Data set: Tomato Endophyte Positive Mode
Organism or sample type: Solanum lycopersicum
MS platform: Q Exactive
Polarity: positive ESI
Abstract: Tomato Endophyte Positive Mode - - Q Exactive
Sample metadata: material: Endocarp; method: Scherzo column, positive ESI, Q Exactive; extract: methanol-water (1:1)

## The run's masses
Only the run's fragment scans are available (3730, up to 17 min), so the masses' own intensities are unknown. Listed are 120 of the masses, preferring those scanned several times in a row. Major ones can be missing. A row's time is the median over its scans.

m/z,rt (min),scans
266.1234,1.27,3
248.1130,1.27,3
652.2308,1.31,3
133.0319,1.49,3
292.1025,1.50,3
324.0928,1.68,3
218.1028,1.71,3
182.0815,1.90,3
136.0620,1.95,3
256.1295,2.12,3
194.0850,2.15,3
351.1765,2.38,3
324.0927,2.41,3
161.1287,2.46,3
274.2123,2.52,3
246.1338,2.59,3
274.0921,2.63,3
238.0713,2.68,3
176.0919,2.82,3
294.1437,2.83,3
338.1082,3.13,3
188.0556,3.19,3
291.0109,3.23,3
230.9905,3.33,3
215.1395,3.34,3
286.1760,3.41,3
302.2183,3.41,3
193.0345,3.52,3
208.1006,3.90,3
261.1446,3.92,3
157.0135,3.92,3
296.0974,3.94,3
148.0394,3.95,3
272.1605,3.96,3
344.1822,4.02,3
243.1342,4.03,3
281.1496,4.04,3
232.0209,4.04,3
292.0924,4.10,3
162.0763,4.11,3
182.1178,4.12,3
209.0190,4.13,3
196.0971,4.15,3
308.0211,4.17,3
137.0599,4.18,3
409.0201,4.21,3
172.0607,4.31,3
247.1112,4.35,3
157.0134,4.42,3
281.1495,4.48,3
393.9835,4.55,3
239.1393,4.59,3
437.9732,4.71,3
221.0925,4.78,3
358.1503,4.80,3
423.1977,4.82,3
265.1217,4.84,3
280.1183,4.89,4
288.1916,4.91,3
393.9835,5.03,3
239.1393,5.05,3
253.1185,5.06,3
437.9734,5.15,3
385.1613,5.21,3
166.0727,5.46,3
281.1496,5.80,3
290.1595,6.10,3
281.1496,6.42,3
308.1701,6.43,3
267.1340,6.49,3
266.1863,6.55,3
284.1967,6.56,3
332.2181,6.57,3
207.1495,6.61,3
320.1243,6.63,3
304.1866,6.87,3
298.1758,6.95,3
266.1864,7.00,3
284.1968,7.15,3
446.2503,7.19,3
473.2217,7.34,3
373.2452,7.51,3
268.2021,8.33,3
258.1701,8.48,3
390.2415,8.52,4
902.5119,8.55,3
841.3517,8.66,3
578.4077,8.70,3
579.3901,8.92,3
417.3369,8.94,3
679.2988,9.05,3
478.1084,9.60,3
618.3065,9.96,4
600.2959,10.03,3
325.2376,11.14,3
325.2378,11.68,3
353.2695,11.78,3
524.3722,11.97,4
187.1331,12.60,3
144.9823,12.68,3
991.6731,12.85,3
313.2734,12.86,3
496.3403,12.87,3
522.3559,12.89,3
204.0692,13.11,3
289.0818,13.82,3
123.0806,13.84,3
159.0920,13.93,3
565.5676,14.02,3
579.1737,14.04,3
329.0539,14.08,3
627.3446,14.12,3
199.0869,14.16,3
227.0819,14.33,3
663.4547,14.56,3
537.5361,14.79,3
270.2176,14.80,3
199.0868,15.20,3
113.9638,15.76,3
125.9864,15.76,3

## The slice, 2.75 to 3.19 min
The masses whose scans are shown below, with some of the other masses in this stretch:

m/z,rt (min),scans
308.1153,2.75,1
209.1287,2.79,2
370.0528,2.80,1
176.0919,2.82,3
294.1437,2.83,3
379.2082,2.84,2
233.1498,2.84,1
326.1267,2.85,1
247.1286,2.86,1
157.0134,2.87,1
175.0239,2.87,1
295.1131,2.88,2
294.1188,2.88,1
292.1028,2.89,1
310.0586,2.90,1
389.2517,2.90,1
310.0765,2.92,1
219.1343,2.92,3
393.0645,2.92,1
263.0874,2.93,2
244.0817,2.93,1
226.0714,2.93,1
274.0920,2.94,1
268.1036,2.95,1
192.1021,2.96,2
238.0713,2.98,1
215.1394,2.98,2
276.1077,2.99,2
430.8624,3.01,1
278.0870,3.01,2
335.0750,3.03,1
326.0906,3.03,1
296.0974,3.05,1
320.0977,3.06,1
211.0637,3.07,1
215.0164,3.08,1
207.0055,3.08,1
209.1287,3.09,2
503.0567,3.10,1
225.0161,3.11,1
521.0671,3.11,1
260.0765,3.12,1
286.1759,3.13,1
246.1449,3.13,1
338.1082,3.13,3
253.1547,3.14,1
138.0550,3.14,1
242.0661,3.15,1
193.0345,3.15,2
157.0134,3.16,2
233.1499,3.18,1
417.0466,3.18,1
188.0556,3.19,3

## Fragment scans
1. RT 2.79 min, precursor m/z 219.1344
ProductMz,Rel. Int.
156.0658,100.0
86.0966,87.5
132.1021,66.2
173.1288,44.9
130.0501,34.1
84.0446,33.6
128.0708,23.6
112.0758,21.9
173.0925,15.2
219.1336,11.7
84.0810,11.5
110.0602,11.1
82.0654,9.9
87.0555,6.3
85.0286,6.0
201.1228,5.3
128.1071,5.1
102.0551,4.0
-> Peaks explained: 156.0658 C7H10NO3+, 132.1021 C6H14NO2+, 86.0966 C5H12N+. C9H19N2O4+; most likely C9H18N2O4 as [M+H]+. No structure assigned. (p = 0.99)

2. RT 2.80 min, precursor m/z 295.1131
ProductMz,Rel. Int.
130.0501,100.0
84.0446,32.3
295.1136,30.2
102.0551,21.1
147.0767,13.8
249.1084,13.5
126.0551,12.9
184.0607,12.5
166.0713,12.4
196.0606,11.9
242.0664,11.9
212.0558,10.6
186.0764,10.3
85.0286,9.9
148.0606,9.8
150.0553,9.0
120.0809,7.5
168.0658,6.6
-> Ion formula probably C10H19N2O8+. (p = 0.72)

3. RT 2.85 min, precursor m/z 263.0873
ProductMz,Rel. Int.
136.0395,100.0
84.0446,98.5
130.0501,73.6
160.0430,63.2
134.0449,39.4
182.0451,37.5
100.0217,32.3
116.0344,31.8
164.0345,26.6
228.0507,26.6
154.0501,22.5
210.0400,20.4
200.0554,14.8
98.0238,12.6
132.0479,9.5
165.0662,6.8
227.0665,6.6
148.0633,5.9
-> Fragments: 136.0395 C7H6NO2+, 130.0501 C5H8NO3+, 84.0446 C4H6NO+. C9H15N2O7+; most likely C9H14N2O7 as [M+H]+. No structure assigned. (p = 0.98).
Possible structures for C9H14N2O7 [M+H]+ (probability): 0.16 NC(=O)CCC(NC(=O)C(O)CC(=O)O)C(=O)O (in silico); 0.07 NC(CCC(=O)O)C(=O)NC(CC(=O)O)C(=O)O; 0.77 something else

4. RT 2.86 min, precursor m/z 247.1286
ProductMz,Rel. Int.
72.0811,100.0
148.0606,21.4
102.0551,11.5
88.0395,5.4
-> C10H19N2O5+; most likely C10H18N2O5 as [M+H]+. No structure assigned. (p = 0.98)

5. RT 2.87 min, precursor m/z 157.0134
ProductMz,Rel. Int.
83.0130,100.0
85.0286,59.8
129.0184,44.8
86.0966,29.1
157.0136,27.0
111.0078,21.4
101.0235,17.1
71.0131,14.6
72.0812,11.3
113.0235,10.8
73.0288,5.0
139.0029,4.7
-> Formula only (level 4): ion C6H5O5+; adduct uncertain.

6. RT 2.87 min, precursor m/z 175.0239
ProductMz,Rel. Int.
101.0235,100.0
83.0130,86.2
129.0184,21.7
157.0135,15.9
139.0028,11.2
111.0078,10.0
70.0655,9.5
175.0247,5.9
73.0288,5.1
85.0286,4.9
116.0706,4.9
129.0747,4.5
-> Composition C6H7O6+; not identified further. (p = 1.00)

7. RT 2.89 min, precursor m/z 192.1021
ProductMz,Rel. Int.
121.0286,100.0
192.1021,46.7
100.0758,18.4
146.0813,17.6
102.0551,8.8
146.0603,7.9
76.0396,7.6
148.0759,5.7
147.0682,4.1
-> Composition C11H14NO2+; not identified further. (p = 0.99)

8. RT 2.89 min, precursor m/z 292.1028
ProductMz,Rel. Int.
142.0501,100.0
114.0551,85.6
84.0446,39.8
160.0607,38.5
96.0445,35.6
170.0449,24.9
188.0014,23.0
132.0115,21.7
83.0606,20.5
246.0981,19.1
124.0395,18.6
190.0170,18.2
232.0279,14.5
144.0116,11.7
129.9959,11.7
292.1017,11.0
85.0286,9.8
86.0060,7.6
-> Assigned product ions: 170.0449 C7H8NO4+, 160.0607 C6H10NO4+, 142.0501 C6H8NO3+, 114.0551 C5H8NO2+, 96.0445 C5H6NO+, 84.0446 C4H6NO+. Composition C11H18NO8+; not identified further. (p = 0.96)

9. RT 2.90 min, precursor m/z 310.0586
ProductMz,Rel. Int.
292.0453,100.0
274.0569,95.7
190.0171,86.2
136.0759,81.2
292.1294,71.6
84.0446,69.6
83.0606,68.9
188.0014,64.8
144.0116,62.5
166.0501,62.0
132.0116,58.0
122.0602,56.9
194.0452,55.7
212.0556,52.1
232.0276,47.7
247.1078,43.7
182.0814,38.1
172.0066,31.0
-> Fragments with one fitting formula: 136.0759 C8H10NO+, 122.0602 C7H8NO+, 84.0446 C4H6NO+, 83.0606 C4H7N2+.

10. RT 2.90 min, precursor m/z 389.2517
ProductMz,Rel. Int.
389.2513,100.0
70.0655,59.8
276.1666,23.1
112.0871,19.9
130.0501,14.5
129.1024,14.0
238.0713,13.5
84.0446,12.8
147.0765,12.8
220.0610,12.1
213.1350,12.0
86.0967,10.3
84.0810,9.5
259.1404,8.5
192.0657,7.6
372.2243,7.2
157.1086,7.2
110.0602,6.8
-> Formula candidates: C16H33N6O5+ 0.79. Top candidate: [M+H]+ of C16H32N6O5. Mass differences fit NH3 to 372.2243. Fragments with one fitting formula: 130.0501 C5H8NO3+, 129.1024 C6H13N2O+, 112.0871 C5H10N3+, 84.0446 C4H6NO+, 70.0655 C4H8N+.

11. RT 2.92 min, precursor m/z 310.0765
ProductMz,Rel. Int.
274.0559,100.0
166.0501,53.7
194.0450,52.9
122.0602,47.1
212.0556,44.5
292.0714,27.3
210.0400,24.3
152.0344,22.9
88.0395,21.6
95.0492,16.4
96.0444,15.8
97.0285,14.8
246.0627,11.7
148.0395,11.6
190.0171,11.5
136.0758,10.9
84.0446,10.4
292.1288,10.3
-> Ion formula probably C10H16NO10+. (p = 0.59).
Possible structures for C10H15NO10 [M+H]+ (probability): 0.15 O=C(O)CC(NC(=O)C1OC(O)C(O)C(O)C1O)C(=O)O (in silico); 0.85 something else

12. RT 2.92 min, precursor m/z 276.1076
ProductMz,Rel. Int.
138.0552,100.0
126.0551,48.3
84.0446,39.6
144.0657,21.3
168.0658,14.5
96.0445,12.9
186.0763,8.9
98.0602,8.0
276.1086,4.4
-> Fragments: 138.0552 C7H8NO2+, 126.0551 C6H8NO2+. Composition C11H18NO7+; not identified further. (p = 1.00)

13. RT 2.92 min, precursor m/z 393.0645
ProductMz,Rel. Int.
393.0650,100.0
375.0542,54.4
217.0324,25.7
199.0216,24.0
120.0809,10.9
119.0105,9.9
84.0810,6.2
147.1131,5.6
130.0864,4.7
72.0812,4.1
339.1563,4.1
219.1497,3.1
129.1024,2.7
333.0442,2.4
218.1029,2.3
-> Mass differences fit H2O to 375.0542, C6H8O6 to 217.0324. Fragments with one fitting formula: 147.1131 C6H15N2O2+, 130.0864 C6H12NO2+, 120.0809 C8H10N+, 84.0810 C5H10N+, 72.0812 C4H10N+.

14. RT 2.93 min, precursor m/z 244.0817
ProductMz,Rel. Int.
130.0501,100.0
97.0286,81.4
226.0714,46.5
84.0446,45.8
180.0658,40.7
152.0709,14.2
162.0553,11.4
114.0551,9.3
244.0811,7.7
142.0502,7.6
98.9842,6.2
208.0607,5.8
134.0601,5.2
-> C10H14NO6+; most likely C10H13NO6 as [M+H]+. No structure assigned. (p = 0.98) Likely class: Carboxylic acids and derivatives.

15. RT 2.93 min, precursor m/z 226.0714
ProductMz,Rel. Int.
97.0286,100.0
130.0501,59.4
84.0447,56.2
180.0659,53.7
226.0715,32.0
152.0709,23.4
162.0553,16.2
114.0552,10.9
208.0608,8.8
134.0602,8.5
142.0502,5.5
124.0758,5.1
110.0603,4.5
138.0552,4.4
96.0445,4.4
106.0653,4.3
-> Composition C10H12NO5+; not identified further. (p = 1.00)

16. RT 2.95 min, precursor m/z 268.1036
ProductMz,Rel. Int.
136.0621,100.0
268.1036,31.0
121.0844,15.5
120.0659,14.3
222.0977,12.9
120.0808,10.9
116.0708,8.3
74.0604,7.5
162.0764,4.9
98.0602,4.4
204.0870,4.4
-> [M+H]+ of C10H13N5O4; best candidate, uncertain: Adenosine, Nc1ncnc2c1ncn2C1OC(CO)C(O)C1O. A better scan would help confirm this. (p = 0.53).
Possible structures for C10H13N5O4 [M+H]+ (probability): 0.53 Adenosine, Nc1ncnc2c1ncn2C1OC(CO)C(O)C1O; 0.47 something else

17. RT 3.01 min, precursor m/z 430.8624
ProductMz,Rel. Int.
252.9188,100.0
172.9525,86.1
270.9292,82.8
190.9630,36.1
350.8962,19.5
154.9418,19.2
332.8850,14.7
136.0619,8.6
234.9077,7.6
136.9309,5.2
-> Likely inorganic or metal-containing ion. (p = 0.80)

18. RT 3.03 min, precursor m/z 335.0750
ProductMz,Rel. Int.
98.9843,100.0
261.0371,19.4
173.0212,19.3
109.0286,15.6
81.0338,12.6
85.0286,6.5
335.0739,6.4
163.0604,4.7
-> C9H20O11P+; most likely C9H19O11P as [M+H]+. No structure assigned. (p = 1.00).
Possible structures for C9H19O11P [M+H]+ (probability): 0.39 Glycerylphosphoinositol, O=P(O)(OCC(O)CO)OC1C(O)C(O)C(O)C(O)C1O; 0.04 O=P(O)(OCC(O)CO)OC1OC(CO)C(O)C(O)C1O; 0.03 O=P(O)(OC(CO)CO)OC1C(O)C(O)C(O)C(O)C1O (in silico); 0.54 something else

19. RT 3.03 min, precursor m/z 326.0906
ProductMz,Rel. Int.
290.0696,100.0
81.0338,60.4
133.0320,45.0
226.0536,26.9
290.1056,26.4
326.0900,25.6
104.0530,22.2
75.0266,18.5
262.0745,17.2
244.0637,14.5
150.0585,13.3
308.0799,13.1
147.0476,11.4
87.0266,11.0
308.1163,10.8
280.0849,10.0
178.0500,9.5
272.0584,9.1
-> Peaks explained: 290.0696 C11H16NO6S+, 226.0536 C10H12NO3S+, 133.0320 C5H9O2S+, 81.0338 C5H5O+. C11H20NO8S+; most likely C11H19NO8S as [M+H]+. No structure assigned. (p = 0.98). Likely class: Carboxylic acids and derivatives.
Possible structures for C11H19NO8S [M+H]+ (probability): 0.17 CSCCC(NC(=O)C1OC(O)C(O)C(O)C1O)C(=O)O (in silico); 0.83 something else

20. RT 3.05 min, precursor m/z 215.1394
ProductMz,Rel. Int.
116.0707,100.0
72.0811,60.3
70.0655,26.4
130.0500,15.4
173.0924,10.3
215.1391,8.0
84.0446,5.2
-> Peaks explained: 173.0924 C7H13N2O3+, 130.0500 C5H8NO3+, 116.0707 C5H10NO2+, 84.0446 C4H6NO+, 72.0811 C4H10N+, 70.0655 C4H8N+. C10H19N2O3+; most likely C10H18N2O3 as [M+H]+. No structure assigned. (p = 0.96)

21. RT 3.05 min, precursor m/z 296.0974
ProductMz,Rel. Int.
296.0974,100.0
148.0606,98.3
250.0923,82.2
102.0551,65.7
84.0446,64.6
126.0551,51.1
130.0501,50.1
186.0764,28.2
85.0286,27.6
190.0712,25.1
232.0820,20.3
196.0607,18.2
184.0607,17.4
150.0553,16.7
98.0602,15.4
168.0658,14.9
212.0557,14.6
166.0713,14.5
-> Peaks explained: 250.0923 C9H16NO7+, 148.0606 C5H10NO4+. C10H18NO9+; most likely C10H17NO9 as [M+H]+. No structure assigned. (p = 0.74). Likely class: Carboxylic acids and derivatives.
Possible structures for C10H17NO9 [M+H]+ (probability): 0.17 O=C(O)CCC(NCC(O)C(O)C(O)C(=O)O)C(=O)O (in silico); 0.83 something else

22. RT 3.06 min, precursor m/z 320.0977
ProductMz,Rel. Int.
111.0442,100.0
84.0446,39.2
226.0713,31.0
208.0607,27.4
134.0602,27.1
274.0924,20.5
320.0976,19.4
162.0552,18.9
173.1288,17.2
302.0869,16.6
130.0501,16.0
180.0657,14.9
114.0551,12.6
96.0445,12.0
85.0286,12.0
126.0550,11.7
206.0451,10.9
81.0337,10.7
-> Assigned ions: 226.0713 C10H12NO5+, 111.0442 C6H7O2+, 84.0446 C4H6NO+. Composition C12H18NO9+; not identified further. (p = 0.92)

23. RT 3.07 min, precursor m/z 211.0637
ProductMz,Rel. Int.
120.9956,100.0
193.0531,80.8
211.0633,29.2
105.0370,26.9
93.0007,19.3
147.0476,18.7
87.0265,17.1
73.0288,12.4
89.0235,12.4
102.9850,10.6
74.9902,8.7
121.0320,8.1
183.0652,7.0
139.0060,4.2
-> C7H15O5S+; most likely C7H14O5S as [M+H]+. No structure assigned. (p = 0.91)

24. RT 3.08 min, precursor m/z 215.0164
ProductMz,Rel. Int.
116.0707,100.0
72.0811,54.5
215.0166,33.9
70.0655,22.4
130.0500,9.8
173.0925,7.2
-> Unassigned.

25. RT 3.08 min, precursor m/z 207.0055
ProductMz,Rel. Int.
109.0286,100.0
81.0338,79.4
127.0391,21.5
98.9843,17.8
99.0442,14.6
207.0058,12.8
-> Composition C6H8O6P+; not identified further. (p = 1.00)

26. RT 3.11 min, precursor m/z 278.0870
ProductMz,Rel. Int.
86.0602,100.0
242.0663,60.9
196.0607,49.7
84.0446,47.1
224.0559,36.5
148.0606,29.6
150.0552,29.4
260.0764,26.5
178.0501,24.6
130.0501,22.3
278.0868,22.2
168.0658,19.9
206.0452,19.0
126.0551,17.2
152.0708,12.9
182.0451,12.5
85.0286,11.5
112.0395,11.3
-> Comes out with scan 21, and the two masses fit one molecule, C10H17NO9, as [M+H]+ there and [M+H-H2O]+ here. The ion is then C10H16NO8+.

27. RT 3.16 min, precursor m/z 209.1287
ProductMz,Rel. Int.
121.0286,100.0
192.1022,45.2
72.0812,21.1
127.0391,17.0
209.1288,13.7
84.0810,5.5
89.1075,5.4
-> Composition C11H17N2O2+; not identified further. (p = 1.00)

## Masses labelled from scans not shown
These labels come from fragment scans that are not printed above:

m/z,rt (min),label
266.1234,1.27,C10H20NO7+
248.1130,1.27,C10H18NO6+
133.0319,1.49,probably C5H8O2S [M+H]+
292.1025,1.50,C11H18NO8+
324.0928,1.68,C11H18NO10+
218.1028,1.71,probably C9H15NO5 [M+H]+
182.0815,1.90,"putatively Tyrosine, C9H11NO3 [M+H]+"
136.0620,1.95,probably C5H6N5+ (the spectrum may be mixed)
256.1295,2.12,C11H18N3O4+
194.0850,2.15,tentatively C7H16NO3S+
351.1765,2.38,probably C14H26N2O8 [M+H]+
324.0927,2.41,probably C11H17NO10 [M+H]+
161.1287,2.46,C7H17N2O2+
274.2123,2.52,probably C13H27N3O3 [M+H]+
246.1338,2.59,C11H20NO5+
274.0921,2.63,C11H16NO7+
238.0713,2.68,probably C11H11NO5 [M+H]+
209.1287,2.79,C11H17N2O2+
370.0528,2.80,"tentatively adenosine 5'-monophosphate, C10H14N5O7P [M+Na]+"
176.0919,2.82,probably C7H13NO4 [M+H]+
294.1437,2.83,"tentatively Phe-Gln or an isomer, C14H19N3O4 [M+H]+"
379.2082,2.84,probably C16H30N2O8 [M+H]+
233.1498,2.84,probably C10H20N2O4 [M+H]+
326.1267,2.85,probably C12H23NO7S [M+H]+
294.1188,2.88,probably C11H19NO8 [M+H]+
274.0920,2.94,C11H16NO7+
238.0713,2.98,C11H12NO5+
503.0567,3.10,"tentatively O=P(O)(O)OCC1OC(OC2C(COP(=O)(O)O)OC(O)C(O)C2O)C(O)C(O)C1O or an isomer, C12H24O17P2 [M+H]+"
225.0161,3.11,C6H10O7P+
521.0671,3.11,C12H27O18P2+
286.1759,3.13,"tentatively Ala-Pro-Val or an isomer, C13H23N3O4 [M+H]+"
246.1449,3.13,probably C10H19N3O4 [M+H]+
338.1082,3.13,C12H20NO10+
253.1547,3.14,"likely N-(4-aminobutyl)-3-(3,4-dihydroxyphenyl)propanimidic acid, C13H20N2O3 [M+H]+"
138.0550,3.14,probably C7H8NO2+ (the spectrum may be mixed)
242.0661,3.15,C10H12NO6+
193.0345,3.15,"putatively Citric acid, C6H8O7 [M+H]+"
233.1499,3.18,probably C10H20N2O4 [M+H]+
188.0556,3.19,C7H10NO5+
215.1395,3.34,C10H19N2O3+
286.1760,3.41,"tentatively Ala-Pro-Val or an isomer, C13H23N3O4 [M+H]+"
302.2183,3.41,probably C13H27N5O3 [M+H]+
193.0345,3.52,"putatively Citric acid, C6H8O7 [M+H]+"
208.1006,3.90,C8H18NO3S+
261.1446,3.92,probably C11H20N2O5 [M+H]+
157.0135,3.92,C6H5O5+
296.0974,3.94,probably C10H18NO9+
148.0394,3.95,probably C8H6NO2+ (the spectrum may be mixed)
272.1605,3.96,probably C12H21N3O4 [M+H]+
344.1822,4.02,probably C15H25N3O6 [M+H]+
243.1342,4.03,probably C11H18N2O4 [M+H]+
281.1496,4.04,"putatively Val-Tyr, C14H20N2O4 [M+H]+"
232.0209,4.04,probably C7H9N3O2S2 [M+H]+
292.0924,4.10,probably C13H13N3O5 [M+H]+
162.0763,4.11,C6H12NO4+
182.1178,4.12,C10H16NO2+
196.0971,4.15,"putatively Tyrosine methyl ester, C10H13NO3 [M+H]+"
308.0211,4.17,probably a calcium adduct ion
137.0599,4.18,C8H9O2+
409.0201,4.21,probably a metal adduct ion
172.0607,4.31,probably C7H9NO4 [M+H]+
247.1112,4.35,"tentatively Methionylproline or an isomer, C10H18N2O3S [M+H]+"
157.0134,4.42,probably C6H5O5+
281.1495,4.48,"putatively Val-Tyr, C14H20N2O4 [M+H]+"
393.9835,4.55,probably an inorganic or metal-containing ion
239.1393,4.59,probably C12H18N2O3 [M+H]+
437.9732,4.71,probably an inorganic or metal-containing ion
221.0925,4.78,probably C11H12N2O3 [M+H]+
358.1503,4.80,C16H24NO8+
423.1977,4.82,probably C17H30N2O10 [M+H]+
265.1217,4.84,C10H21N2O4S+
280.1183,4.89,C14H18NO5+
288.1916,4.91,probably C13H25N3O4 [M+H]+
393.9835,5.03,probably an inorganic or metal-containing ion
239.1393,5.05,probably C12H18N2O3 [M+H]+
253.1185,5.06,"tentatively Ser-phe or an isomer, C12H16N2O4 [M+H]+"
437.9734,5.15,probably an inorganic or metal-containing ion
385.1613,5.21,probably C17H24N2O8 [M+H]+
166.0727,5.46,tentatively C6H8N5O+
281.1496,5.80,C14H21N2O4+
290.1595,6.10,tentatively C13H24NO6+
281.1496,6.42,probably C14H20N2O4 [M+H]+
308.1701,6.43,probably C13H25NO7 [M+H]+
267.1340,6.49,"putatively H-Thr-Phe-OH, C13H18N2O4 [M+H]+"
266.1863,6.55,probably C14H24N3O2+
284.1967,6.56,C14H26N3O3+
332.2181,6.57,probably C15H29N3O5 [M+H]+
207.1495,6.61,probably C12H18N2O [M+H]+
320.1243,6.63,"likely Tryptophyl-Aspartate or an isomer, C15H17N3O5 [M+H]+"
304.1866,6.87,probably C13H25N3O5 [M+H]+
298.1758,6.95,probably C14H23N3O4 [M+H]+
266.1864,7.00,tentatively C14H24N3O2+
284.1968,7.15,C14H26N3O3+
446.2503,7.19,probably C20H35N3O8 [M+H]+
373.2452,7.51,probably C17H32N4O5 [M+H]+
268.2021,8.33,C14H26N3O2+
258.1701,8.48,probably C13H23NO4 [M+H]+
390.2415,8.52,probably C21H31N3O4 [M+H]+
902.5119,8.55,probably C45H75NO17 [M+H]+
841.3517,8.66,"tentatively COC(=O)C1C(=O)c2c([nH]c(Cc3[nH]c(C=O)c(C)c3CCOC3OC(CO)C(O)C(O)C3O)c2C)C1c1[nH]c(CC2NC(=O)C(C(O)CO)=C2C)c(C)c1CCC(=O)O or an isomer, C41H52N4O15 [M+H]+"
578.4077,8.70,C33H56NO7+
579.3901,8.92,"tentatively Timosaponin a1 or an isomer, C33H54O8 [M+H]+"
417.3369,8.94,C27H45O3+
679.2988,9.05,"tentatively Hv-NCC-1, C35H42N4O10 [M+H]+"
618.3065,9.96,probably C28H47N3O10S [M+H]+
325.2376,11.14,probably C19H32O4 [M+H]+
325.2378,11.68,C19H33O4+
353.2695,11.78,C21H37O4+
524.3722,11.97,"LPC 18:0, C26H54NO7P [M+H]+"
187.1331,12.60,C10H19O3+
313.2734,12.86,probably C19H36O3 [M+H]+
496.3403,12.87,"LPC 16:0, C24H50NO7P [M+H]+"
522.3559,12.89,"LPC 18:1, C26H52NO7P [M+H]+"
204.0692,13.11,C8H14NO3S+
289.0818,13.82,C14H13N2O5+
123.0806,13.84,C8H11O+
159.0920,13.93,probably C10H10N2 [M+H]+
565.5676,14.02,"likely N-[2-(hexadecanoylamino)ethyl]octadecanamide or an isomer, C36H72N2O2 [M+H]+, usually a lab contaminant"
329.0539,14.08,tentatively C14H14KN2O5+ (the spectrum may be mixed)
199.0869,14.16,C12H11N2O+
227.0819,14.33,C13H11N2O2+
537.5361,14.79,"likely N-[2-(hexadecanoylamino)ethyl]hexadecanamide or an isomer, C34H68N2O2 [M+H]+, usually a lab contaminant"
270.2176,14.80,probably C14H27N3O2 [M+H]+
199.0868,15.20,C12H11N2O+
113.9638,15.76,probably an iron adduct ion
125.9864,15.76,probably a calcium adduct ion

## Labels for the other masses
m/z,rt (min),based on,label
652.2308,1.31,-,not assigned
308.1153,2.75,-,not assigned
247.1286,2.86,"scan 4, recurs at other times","probably C10H18N2O5 [M+H]+ (perhaps background, or a peak's tail)"
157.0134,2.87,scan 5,C6H5O5+
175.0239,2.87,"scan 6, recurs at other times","C6H7O6+ (perhaps background, or a peak's tail)"
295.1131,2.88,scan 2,tentatively C10H19N2O8+
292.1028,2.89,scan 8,C11H18NO8+
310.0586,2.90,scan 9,not assigned
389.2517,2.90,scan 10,not assigned
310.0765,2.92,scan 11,tentatively C10H16NO10+
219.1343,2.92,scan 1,probably C9H18N2O4 [M+H]+
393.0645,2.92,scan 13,not assigned
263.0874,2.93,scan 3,probably C9H14N2O7 [M+H]+
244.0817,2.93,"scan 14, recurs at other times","probably C10H13NO6 [M+H]+ (perhaps background, or a peak's tail)"
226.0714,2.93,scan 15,C10H12NO5+
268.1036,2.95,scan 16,"tentatively Adenosine, C10H13N5O4 [M+H]+"
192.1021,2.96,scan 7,C11H14NO2+
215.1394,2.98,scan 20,probably C10H18N2O3 [M+H]+
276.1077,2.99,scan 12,C11H18NO7+
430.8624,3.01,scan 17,probably an inorganic or metal-containing ion
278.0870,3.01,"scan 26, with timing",probably [M+H-H2O]+ of the molecule that gives 296.0974 (C10H17NO9)
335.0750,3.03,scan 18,probably C9H19O11P [M+H]+
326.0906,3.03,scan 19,probably C11H19NO8S [M+H]+
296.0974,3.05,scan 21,probably C10H17NO9 [M+H]+
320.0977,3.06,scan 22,C12H18NO9+
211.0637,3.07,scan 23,probably C7H14O5S [M+H]+
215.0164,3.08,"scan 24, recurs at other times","not assigned (perhaps background, or a peak's tail)"
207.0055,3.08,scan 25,C6H8O6P+
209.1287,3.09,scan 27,C11H17N2O2+
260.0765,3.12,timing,probably [M+H-2H2O]+ of the molecule that gives 296.0974 (C10H17NO9)
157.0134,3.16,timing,probably [M+H-2H2O]+ of the molecule that gives 193.0345 (putatively Citric acid)
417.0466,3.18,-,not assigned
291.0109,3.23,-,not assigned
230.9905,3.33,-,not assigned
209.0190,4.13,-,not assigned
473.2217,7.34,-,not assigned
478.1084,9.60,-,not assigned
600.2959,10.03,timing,probably [M+H-H2O]+ of the molecule that gives 618.3065 (C28H47N3O10S)
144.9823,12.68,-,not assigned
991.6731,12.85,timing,probably [2M+H]+ of the molecule that gives 496.3403 (LPC 16:0)
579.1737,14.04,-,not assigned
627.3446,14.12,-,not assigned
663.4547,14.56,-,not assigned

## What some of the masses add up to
- At 3.05 min, 3 masses probably come from one molecule, C10H17NO9: 296.0974 [M+H]+, 278.0870 [M+H-H2O]+ and 260.0765 [M+H-2H2O]+.
- At 3.15 min, 2 masses probably come from one molecule, putatively Citric acid (C6H8O7): 193.0345 [M+H]+ and 157.0134 [M+H-2H2O]+.
- At 9.96 min, 2 masses probably come from one molecule, C28H47N3O10S: 618.3065 [M+H]+ and 600.2959 [M+H-H2O]+.
- At 12.87 min, 2 masses probably come from one molecule, LPC 16:0 (C24H50NO7P): 496.3403 [M+H]+ and 991.6731 [2M+H]+.